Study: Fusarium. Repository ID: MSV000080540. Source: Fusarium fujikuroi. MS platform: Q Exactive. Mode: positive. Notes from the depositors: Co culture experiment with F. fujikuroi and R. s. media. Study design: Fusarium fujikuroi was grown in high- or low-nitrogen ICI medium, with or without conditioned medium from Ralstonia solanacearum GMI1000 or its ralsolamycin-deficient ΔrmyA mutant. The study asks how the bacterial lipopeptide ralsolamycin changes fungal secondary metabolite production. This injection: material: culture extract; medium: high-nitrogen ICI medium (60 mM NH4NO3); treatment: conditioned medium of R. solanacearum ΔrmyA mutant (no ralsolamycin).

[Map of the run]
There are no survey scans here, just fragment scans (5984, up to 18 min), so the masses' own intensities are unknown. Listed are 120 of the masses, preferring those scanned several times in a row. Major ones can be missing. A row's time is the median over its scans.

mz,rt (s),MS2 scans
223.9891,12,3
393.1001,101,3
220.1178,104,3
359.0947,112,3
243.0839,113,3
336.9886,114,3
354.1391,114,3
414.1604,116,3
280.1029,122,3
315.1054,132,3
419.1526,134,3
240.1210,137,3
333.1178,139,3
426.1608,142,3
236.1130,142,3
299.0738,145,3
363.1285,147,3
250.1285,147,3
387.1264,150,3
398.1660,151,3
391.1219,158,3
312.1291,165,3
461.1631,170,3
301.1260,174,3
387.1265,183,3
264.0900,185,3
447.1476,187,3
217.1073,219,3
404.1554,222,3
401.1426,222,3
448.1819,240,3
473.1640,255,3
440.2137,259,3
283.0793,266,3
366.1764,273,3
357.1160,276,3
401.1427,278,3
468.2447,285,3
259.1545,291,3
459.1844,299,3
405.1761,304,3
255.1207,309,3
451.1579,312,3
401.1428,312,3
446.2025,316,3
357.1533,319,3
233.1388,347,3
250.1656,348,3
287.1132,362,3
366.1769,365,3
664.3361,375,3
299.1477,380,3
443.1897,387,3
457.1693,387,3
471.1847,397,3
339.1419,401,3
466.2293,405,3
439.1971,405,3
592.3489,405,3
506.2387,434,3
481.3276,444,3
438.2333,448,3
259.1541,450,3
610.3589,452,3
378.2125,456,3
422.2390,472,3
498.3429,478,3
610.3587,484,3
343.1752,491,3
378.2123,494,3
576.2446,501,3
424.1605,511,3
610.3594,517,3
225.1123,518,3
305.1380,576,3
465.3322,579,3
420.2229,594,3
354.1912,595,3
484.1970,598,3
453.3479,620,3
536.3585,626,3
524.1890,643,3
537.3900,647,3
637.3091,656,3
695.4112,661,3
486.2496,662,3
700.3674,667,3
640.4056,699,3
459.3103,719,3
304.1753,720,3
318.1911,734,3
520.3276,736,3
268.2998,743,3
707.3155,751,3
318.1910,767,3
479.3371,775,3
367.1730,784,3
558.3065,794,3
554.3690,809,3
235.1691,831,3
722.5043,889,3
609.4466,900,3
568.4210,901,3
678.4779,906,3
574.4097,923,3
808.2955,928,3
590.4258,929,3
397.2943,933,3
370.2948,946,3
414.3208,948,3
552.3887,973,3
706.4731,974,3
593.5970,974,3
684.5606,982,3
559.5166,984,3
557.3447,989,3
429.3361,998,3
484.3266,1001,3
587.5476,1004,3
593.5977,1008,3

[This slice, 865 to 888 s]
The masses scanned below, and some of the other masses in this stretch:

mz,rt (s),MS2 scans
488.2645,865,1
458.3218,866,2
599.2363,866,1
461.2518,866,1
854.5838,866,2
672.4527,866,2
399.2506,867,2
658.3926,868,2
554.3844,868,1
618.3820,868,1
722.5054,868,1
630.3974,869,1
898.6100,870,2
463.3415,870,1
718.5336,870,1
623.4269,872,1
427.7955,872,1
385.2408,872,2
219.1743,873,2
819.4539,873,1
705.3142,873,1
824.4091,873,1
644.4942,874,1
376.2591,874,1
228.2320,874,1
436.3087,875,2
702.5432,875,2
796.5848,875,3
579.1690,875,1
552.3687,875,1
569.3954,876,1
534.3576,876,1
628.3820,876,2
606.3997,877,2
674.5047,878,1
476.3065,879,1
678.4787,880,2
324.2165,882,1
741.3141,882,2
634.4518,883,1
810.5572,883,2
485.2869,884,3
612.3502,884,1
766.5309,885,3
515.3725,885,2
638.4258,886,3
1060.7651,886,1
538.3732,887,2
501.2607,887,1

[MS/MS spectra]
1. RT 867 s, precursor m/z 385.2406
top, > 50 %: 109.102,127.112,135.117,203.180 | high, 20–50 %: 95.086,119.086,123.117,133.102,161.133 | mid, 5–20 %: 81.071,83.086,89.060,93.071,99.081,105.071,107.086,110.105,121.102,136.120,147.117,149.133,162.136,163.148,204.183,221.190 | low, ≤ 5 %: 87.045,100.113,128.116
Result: Small ions: 163.148 C12H19+, 161.133 C12H17+, 149.133 C11H17+, 147.117 C11H15+, 135.117 C10H15+, 133.102 C10H13+, 123.117 C9H15+, 121.102 C9H13+, 119.086 C9H11+, 109.102 C8H13+, 107.086 C8H11+, 105.071 C8H9+, 99.081 C6H11O+, 95.086 C7H11+, 93.071 C7H9+, 89.060 C4H9O2+, 83.086 C6H11+, 81.071 C6H9+. Formula candidates: C21H37O4S+, score 0.35; C17H37O9+, score 0.11.

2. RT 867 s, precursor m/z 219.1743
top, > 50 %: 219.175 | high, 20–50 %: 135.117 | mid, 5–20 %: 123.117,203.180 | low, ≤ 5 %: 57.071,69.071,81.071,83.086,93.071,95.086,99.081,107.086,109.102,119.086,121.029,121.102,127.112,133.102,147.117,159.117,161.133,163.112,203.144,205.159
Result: Composition C15H23O+; not identified further.
Fragment ions:
m/z 57.071 C4H9+
m/z 95.086 C7H11+
m/z 99.081 C6H11O+
m/z 107.086 C8H11+
m/z 109.102 C8H13+
m/z 119.086 C9H11+
m/z 123.117 C9H15+ (C6H8O lost)
m/z 133.102 C10H13+ (C5H10O lost)
m/z 135.117 C10H15+ (C5H8O lost)
m/z 147.117 C11H15+ (C4H8O lost)
m/z 161.133 C12H17+ (C3H6O lost)
m/z 163.112 C11H15O+ (C4H8 lost)
m/z 203.144 C14H19O+ (CH4 lost)
m/z 205.159 C14H21O+ (CH2 lost)
m/z 219.175 C15H23O+ (precursor)

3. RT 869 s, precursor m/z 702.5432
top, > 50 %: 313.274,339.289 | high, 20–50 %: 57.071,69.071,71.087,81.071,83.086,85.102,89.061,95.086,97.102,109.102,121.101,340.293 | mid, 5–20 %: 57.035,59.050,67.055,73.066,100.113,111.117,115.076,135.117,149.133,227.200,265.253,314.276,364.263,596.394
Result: Composition C39H77NO7P+; not identified further. Class: Glycerophospholipids.
Fragment ions:
m/z 57.035 C3H5O+
m/z 57.071 C4H9+
m/z 59.050 C3H7O+
m/z 67.055 C5H7+
m/z 69.071 C5H9+
m/z 71.087 C5H11+
m/z 73.066 C4H9O+
m/z 81.071 C6H9+
m/z 83.086 C6H11+
m/z 85.102 C6H13+
m/z 95.086 C7H11+
m/z 97.102 C7H13+
m/z 100.113 C6H14N+
m/z 109.102 C8H13+
m/z 111.117 C8H15+
m/z 115.076 C6H11O2+
m/z 121.101 C9H13+
m/z 135.117 C10H15+
m/z 149.133 C11H17+
m/z 265.253 C18H33O+
m/z 313.274 C19H37O3+
m/z 339.289 C21H39O3+

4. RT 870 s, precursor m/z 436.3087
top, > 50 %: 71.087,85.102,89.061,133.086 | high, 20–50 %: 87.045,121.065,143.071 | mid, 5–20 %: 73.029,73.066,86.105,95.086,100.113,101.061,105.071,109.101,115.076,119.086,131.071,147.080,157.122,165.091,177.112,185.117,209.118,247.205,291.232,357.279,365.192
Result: Formula candidates: C22H46NO5S+, score 0.52. Assuming C22H46NO5S+: peaks explained: 291.232 C19H31O2+, 209.118 C12H17O3+, 185.117 C10H17O3+, 165.091 C10H13O2+, 157.122 C9H17O2+, 147.080 C10H11O+, 131.071 C6H11O3+, 121.065 C8H9O+, 119.086 C9H11+, 115.076 C6H11O2+, 109.101 C8H13+, 105.071 C8H9+, 101.061 C5H9O2+, 100.113 C6H14N+, 95.086 C7H11+, 87.045 C4H7O2+, 85.102 C6H13+, 73.066 C4H9O+, 73.029 C3H5O2+, 71.087 C5H11+.

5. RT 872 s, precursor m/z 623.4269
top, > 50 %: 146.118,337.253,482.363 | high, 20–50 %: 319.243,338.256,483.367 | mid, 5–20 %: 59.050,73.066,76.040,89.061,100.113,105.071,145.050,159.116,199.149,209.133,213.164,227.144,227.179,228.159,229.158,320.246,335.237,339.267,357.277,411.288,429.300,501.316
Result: Best ion formula, uncertain: C34H59N2O8+.
Fragment ions:
m/z 59.050 C3H7O+
m/z 73.066 C4H9O+
m/z 76.040 C2H6NO2+
m/z 100.113 C6H14N+
m/z 105.071 C8H9+
m/z 145.050 C6H9O4+
m/z 146.118 C7H16NO2+
m/z 199.149 C15H19+
m/z 209.133 C16H17+
m/z 213.164 C16H21+
m/z 227.144 C16H19O+
m/z 227.179 C17H23+
m/z 228.159 C12H22NO3+
m/z 229.158 C16H21O+
m/z 319.243 C24H31+
m/z 335.237 C24H31O+
m/z 337.253 C24H33O+
m/z 339.267 C19H35N2O3+
m/z 357.277 C19H37N2O4+
m/z 411.288 C22H39N2O5+
m/z 482.363 C31H48NO3+
m/z 501.316 C25H45N2O8+

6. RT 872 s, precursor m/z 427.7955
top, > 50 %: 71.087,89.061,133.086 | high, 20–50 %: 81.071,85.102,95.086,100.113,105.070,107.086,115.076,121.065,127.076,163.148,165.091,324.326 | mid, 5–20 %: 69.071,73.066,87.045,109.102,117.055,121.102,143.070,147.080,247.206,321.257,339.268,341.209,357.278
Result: Small ions: 163.148 C12H19+, 121.102 C9H13+, 117.055 C5H9O3+, 109.102 C8H13+, 107.086 C8H11+, 105.070 C8H9+, 100.113 C6H14N+, 95.086 C7H11+, 89.061 C4H9O2+, 87.045 C4H7O2+, 85.102 C6H13+, 81.071 C6H9+, 73.066 C4H9O+, 71.087 C5H11+, 69.071 C5H9+.

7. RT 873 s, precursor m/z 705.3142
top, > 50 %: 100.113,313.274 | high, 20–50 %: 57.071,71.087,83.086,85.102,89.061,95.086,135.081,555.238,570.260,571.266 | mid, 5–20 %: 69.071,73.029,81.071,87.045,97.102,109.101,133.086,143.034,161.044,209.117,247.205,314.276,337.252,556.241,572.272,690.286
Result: Small ions: 109.101 C8H13+, 100.113 C6H14N+, 97.102 C7H13+, 95.086 C7H11+, 89.061 C4H9O2+, 87.045 C4H7O2+, 85.102 C6H13+, 83.086 C6H11+, 81.071 C6H9+, 73.029 C3H5O2+, 71.087 C5H11+, 69.071 C5H9+, 57.071 C4H9+.

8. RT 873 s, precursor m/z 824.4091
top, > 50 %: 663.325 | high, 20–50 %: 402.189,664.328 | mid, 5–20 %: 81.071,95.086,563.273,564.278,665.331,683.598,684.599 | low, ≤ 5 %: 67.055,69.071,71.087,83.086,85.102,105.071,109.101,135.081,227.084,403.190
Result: Small ions: 95.086 C7H11+, 81.071 C6H9+.

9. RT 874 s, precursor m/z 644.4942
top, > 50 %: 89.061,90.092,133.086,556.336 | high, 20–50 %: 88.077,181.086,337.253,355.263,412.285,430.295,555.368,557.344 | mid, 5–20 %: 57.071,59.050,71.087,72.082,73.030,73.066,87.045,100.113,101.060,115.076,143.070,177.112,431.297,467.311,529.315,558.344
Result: Best ion formula, uncertain: C32H70NO11+.
Fragment ions:
m/z 57.071 C4H9+
m/z 59.050 C3H7O+
m/z 71.087 C5H11+
m/z 73.030 C3H5O2+
m/z 73.066 C4H9O+
m/z 87.045 C4H7O2+
m/z 89.061 C4H9O2+
m/z 101.060 C5H9O2+
m/z 115.076 C6H11O2+
m/z 133.086 C6H13O3+
m/z 177.112 C8H17O4+
m/z 181.086 C10H13O3+
m/z 337.253 C24H33O+

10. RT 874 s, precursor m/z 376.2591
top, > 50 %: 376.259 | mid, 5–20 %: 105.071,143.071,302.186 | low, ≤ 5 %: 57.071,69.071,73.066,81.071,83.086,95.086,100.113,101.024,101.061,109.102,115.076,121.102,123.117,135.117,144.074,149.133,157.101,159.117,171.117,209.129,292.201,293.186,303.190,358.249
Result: Ion C21H34N3O3+, likely [M+H]+ of C21H33N3O3; structure open.
Candidates for C21H33N3O3 [M+H]+, with the chance of each:
CC(C)(C)C(=O)Nc1cc(NC(=O)C(C)(C)C)cc(NC(=O)C(C)(C)C)c1 (0.13)
CC(C)(C)C(=O)c1c(N)c(C(=O)C(C)(C)C)c(N)c(C(=O)C(C)(C)C)c1N (0.03)
none of these (0.84)
Fragment ions:
m/z 69.071 C5H9+
m/z 73.066 C4H9O+
m/z 81.071 C6H9+
m/z 83.086 C6H11+
m/z 95.086 C7H11+
m/z 100.113 C6H14N+
m/z 101.024 C4H5O3+
m/z 101.061 C5H9O2+
m/z 105.071 C8H9+
m/z 109.102 C8H13+
m/z 115.076 C6H11O2+
m/z 121.102 C9H13+
m/z 135.117 C10H15+
m/z 149.133 C11H17+
m/z 157.101 C12H13+
m/z 159.117 C12H15+
m/z 171.117 C13H15+
m/z 209.129 C11H17N2O2+
m/z 293.186 C16H25N2O3+ (C5H9N lost)
m/z 302.186 C17H24N3O2+ (C4H10O lost)
m/z 358.249 C21H32N3O2+ (H2O lost)
m/z 376.259 C21H34N3O3+ (precursor)

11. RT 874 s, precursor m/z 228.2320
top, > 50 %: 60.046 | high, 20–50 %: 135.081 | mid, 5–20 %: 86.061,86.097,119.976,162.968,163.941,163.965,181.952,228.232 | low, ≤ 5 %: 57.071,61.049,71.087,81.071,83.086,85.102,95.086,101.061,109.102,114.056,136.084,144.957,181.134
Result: Ion C14H30NO+, likely [M+H]+ of C14H29NO; structure open.
Fragment ions:
m/z 60.046 C2H6NO+
m/z 71.087 C5H11+
m/z 86.061 C4H8NO+
m/z 86.097 C5H12N+
m/z 228.232 C14H30NO+ (precursor)

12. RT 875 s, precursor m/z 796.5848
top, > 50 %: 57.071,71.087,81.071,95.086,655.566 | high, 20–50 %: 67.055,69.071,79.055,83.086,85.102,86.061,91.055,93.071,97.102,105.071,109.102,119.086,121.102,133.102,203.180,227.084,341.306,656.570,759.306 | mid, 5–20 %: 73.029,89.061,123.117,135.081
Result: phosphatidylethanolamine; PE 40:4; C45H82NO8P; [M+H]+.
Fragment ions:
m/z 57.071 C4H9+
m/z 67.055 C5H7+
m/z 69.071 C5H9+
m/z 71.087 C5H11+
m/z 73.029 C3H5O2+
m/z 79.055 C6H7+
m/z 81.071 C6H9+
m/z 83.086 C6H11+
m/z 85.102 C6H13+
m/z 86.061 C4H8NO+
m/z 91.055 C7H7+
m/z 93.071 C7H9+
m/z 95.086 C7H11+
m/z 97.102 C7H13+
m/z 105.071 C8H9+
m/z 109.102 C8H13+
m/z 119.086 C9H11+
m/z 121.102 C9H13+
m/z 123.117 C9H15+
m/z 133.102 C10H13+
m/z 135.081 C9H11O+
m/z 203.180 C15H23+
m/z 227.084 C11H16O3P+
m/z 341.306 C21H41O3+
m/z 655.566 C43H75O4+

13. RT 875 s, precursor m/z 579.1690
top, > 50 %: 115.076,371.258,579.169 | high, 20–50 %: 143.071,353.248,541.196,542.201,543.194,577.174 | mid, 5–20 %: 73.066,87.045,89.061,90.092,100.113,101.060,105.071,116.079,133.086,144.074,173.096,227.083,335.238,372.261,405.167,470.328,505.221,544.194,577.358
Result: Neutral losses: HCl to 543.194. Small ions: 105.071 C8H9+, 101.060 C5H9O2+, 100.113 C6H14N+, 90.092 C4H12NO+, 89.061 C4H9O2+, 87.045 C4H7O2+, 73.066 C4H9O+.

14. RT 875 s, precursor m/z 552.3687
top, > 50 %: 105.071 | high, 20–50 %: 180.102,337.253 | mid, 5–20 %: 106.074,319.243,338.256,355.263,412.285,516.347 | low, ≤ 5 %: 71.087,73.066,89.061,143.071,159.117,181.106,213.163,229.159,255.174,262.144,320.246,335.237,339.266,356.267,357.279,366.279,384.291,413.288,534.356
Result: Best ion formula, uncertain: C34H50NO5+.
Fragment ions:
m/z 105.071 C8H9+
m/z 180.102 C10H14NO2+
m/z 319.243 C24H31+
m/z 337.253 C24H33O+
m/z 355.263 C24H35O2+
m/z 366.279 C25H36NO+
m/z 412.285 C26H38NO3+
m/z 516.347 C34H46NO3+ (2 H2O lost)

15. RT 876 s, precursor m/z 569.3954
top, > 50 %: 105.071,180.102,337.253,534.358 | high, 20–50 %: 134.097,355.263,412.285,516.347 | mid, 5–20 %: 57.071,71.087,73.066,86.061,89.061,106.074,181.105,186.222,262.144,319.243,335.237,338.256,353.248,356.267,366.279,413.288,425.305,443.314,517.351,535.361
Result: Ion C34H53N2O5+, likely [M+NH4]+ of C34H49NO5; structure open. Class: Steroids and steroid derivatives.
Fragment ions:
m/z 57.071 C4H9+
m/z 71.087 C5H11+
m/z 73.066 C4H9O+
m/z 86.061 C4H8NO+
m/z 105.071 C8H9+
m/z 134.097 C9H12N+
m/z 180.102 C10H14NO2+
m/z 186.222 C12H28N+
m/z 262.144 C15H20NO3+
m/z 319.243 C24H31+
m/z 335.237 C24H31O+
m/z 337.253 C24H33O+
m/z 353.248 C24H33O2+
m/z 355.263 C24H35O2+
m/z 366.279 C25H36NO+
m/z 412.285 C26H38NO3+
m/z 516.347 C34H46NO3+ (2 H2O + NH3 lost)
m/z 534.358 C34H48NO4+ (H2O + NH3 lost)

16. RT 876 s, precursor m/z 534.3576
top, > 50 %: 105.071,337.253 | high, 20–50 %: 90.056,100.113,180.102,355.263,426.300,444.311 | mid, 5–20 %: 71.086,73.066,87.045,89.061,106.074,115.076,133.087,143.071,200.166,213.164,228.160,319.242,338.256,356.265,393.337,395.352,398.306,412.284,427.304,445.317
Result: Appears at about the same time as scan 15, and the two masses fit one molecule, C34H49NO5, as [M+NH4]+ there and [M+H-H2O]+ here. The ion is then C34H48NO4+.
Fragment ions:
m/z 71.086 C5H11+
m/z 73.066 C4H9O+
m/z 87.045 C4H7O2+
m/z 90.056 C3H8NO2+
m/z 100.113 C6H14N+
m/z 105.071 C8H9+
m/z 115.076 C6H11O2+
m/z 180.102 C10H14NO2+
m/z 200.166 C11H22NO2+
m/z 213.164 C16H21+
m/z 228.160 C12H22NO3+
m/z 319.242 C24H31+
m/z 337.253 C24H33O+
m/z 355.263 C24H35O2+
m/z 398.306 C26H40NO2+
m/z 412.284 C26H38NO3+
m/z 426.300 C27H40NO3+
m/z 444.311 C27H42NO4+ (C7H6 lost)

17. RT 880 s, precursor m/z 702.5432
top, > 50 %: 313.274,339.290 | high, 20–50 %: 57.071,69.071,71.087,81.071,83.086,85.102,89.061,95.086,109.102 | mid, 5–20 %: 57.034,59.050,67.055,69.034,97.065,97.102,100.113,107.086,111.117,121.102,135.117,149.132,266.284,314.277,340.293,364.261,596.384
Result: Composition C39H77NO7P+; not identified further. Class: Glycerophospholipids.
Fragment ions:
m/z 57.034 C3H5O+
m/z 57.071 C4H9+
m/z 59.050 C3H7O+
m/z 67.055 C5H7+
m/z 69.034 C4H5O+
m/z 69.071 C5H9+
m/z 71.087 C5H11+
m/z 81.071 C6H9+
m/z 83.086 C6H11+
m/z 85.102 C6H13+
m/z 95.086 C7H11+
m/z 97.065 C6H9O+
m/z 97.102 C7H13+
m/z 100.113 C6H14N+
m/z 107.086 C8H11+
m/z 109.102 C8H13+
m/z 111.117 C8H15+
m/z 121.102 C9H13+
m/z 135.117 C10H15+
m/z 149.132 C11H17+
m/z 266.284 C18H36N+
m/z 313.274 C19H37O3+
m/z 339.290 C21H39O3+
m/z 364.261 C18H39NO4P+

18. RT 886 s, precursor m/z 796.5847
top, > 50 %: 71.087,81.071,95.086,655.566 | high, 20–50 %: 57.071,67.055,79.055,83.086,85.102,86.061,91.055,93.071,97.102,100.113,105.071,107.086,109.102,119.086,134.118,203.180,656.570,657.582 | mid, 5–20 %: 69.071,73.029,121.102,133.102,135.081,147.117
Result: phosphatidylethanolamine; PE 40:4; C45H82NO8P; [M+H]+.
Fragment ions:
m/z 57.071 C4H9+
m/z 67.055 C5H7+
m/z 69.071 C5H9+
m/z 71.087 C5H11+
m/z 73.029 C3H5O2+
m/z 79.055 C6H7+
m/z 81.071 C6H9+
m/z 83.086 C6H11+
m/z 85.102 C6H13+
m/z 86.061 C4H8NO+
m/z 91.055 C7H7+
m/z 93.071 C7H9+
m/z 95.086 C7H11+
m/z 97.102 C7H13+
m/z 100.113 C6H14N+
m/z 105.071 C8H9+
m/z 107.086 C8H11+
m/z 109.102 C8H13+
m/z 119.086 C9H11+
m/z 121.102 C9H13+
m/z 133.102 C10H13+
m/z 134.118 C6H16NO2+
m/z 135.081 C9H11O+
m/z 147.117 C11H15+
m/z 203.180 C15H23+
m/z 655.566 C43H75O4+
m/z 657.582 C43H77O4+

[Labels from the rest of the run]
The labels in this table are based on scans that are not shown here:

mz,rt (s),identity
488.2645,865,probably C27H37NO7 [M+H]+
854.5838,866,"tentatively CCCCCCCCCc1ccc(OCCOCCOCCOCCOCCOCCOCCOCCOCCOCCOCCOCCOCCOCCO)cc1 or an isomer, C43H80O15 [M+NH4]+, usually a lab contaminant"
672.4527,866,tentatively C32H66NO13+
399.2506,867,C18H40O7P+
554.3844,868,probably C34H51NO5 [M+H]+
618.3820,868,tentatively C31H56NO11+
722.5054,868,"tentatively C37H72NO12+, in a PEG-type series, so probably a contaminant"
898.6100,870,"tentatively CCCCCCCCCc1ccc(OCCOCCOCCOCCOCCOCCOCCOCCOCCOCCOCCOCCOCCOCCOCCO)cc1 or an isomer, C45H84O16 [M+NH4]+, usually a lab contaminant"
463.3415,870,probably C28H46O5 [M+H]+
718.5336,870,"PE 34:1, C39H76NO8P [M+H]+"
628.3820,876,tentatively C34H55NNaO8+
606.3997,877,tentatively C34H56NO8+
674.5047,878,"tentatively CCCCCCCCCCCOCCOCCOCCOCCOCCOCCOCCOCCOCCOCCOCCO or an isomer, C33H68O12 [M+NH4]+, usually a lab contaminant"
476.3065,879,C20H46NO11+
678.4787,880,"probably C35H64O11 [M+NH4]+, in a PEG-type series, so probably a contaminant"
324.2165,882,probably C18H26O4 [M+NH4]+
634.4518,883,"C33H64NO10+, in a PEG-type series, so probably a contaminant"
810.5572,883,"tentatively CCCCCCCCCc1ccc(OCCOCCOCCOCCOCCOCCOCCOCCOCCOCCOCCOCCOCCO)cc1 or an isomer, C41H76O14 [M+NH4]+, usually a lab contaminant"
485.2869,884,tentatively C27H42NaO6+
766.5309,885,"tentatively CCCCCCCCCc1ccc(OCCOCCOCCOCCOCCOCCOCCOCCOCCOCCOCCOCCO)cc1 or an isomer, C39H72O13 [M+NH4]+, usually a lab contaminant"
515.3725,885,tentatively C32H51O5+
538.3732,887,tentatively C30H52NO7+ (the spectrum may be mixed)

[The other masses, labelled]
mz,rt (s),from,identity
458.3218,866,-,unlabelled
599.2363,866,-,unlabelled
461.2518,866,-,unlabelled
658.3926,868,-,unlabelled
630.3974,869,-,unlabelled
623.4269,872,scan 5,tentatively C34H59N2O8+
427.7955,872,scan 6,unlabelled
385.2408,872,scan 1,unlabelled
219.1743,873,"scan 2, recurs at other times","C15H23O+ (perhaps background, or a peak's tail)"
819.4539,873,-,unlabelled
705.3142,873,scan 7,unlabelled
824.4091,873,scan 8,unlabelled
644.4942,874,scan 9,tentatively C32H70NO11+
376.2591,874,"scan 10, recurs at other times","probably C21H33N3O3 [M+H]+ (perhaps background, or a peak's tail)"
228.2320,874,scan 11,probably C14H29NO [M+H]+
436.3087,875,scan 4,unlabelled
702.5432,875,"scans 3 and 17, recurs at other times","C39H77NO7P+ (perhaps background, or a peak's tail)"
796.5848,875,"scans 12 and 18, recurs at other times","PE 40:4, C45H82NO8P [M+H]+ (perhaps background, or a peak's tail)"
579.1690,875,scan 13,unlabelled
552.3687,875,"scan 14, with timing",probably [M+H]+ of the molecule that gives 569.3954 (C34H49NO5)
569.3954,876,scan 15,probably C34H49NO5 [M+NH4]+
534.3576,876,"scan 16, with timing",probably [M+H-H2O]+ of the molecule that gives 569.3954 (C34H49NO5)
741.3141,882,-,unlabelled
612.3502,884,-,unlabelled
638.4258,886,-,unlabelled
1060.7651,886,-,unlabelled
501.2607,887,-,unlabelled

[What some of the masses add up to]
- At 876 s, 3 masses probably come from one molecule, C34H49NO5: 569.3954 [M+NH4]+, 552.3687 [M+H]+ and 534.3576 [M+H-H2O]+.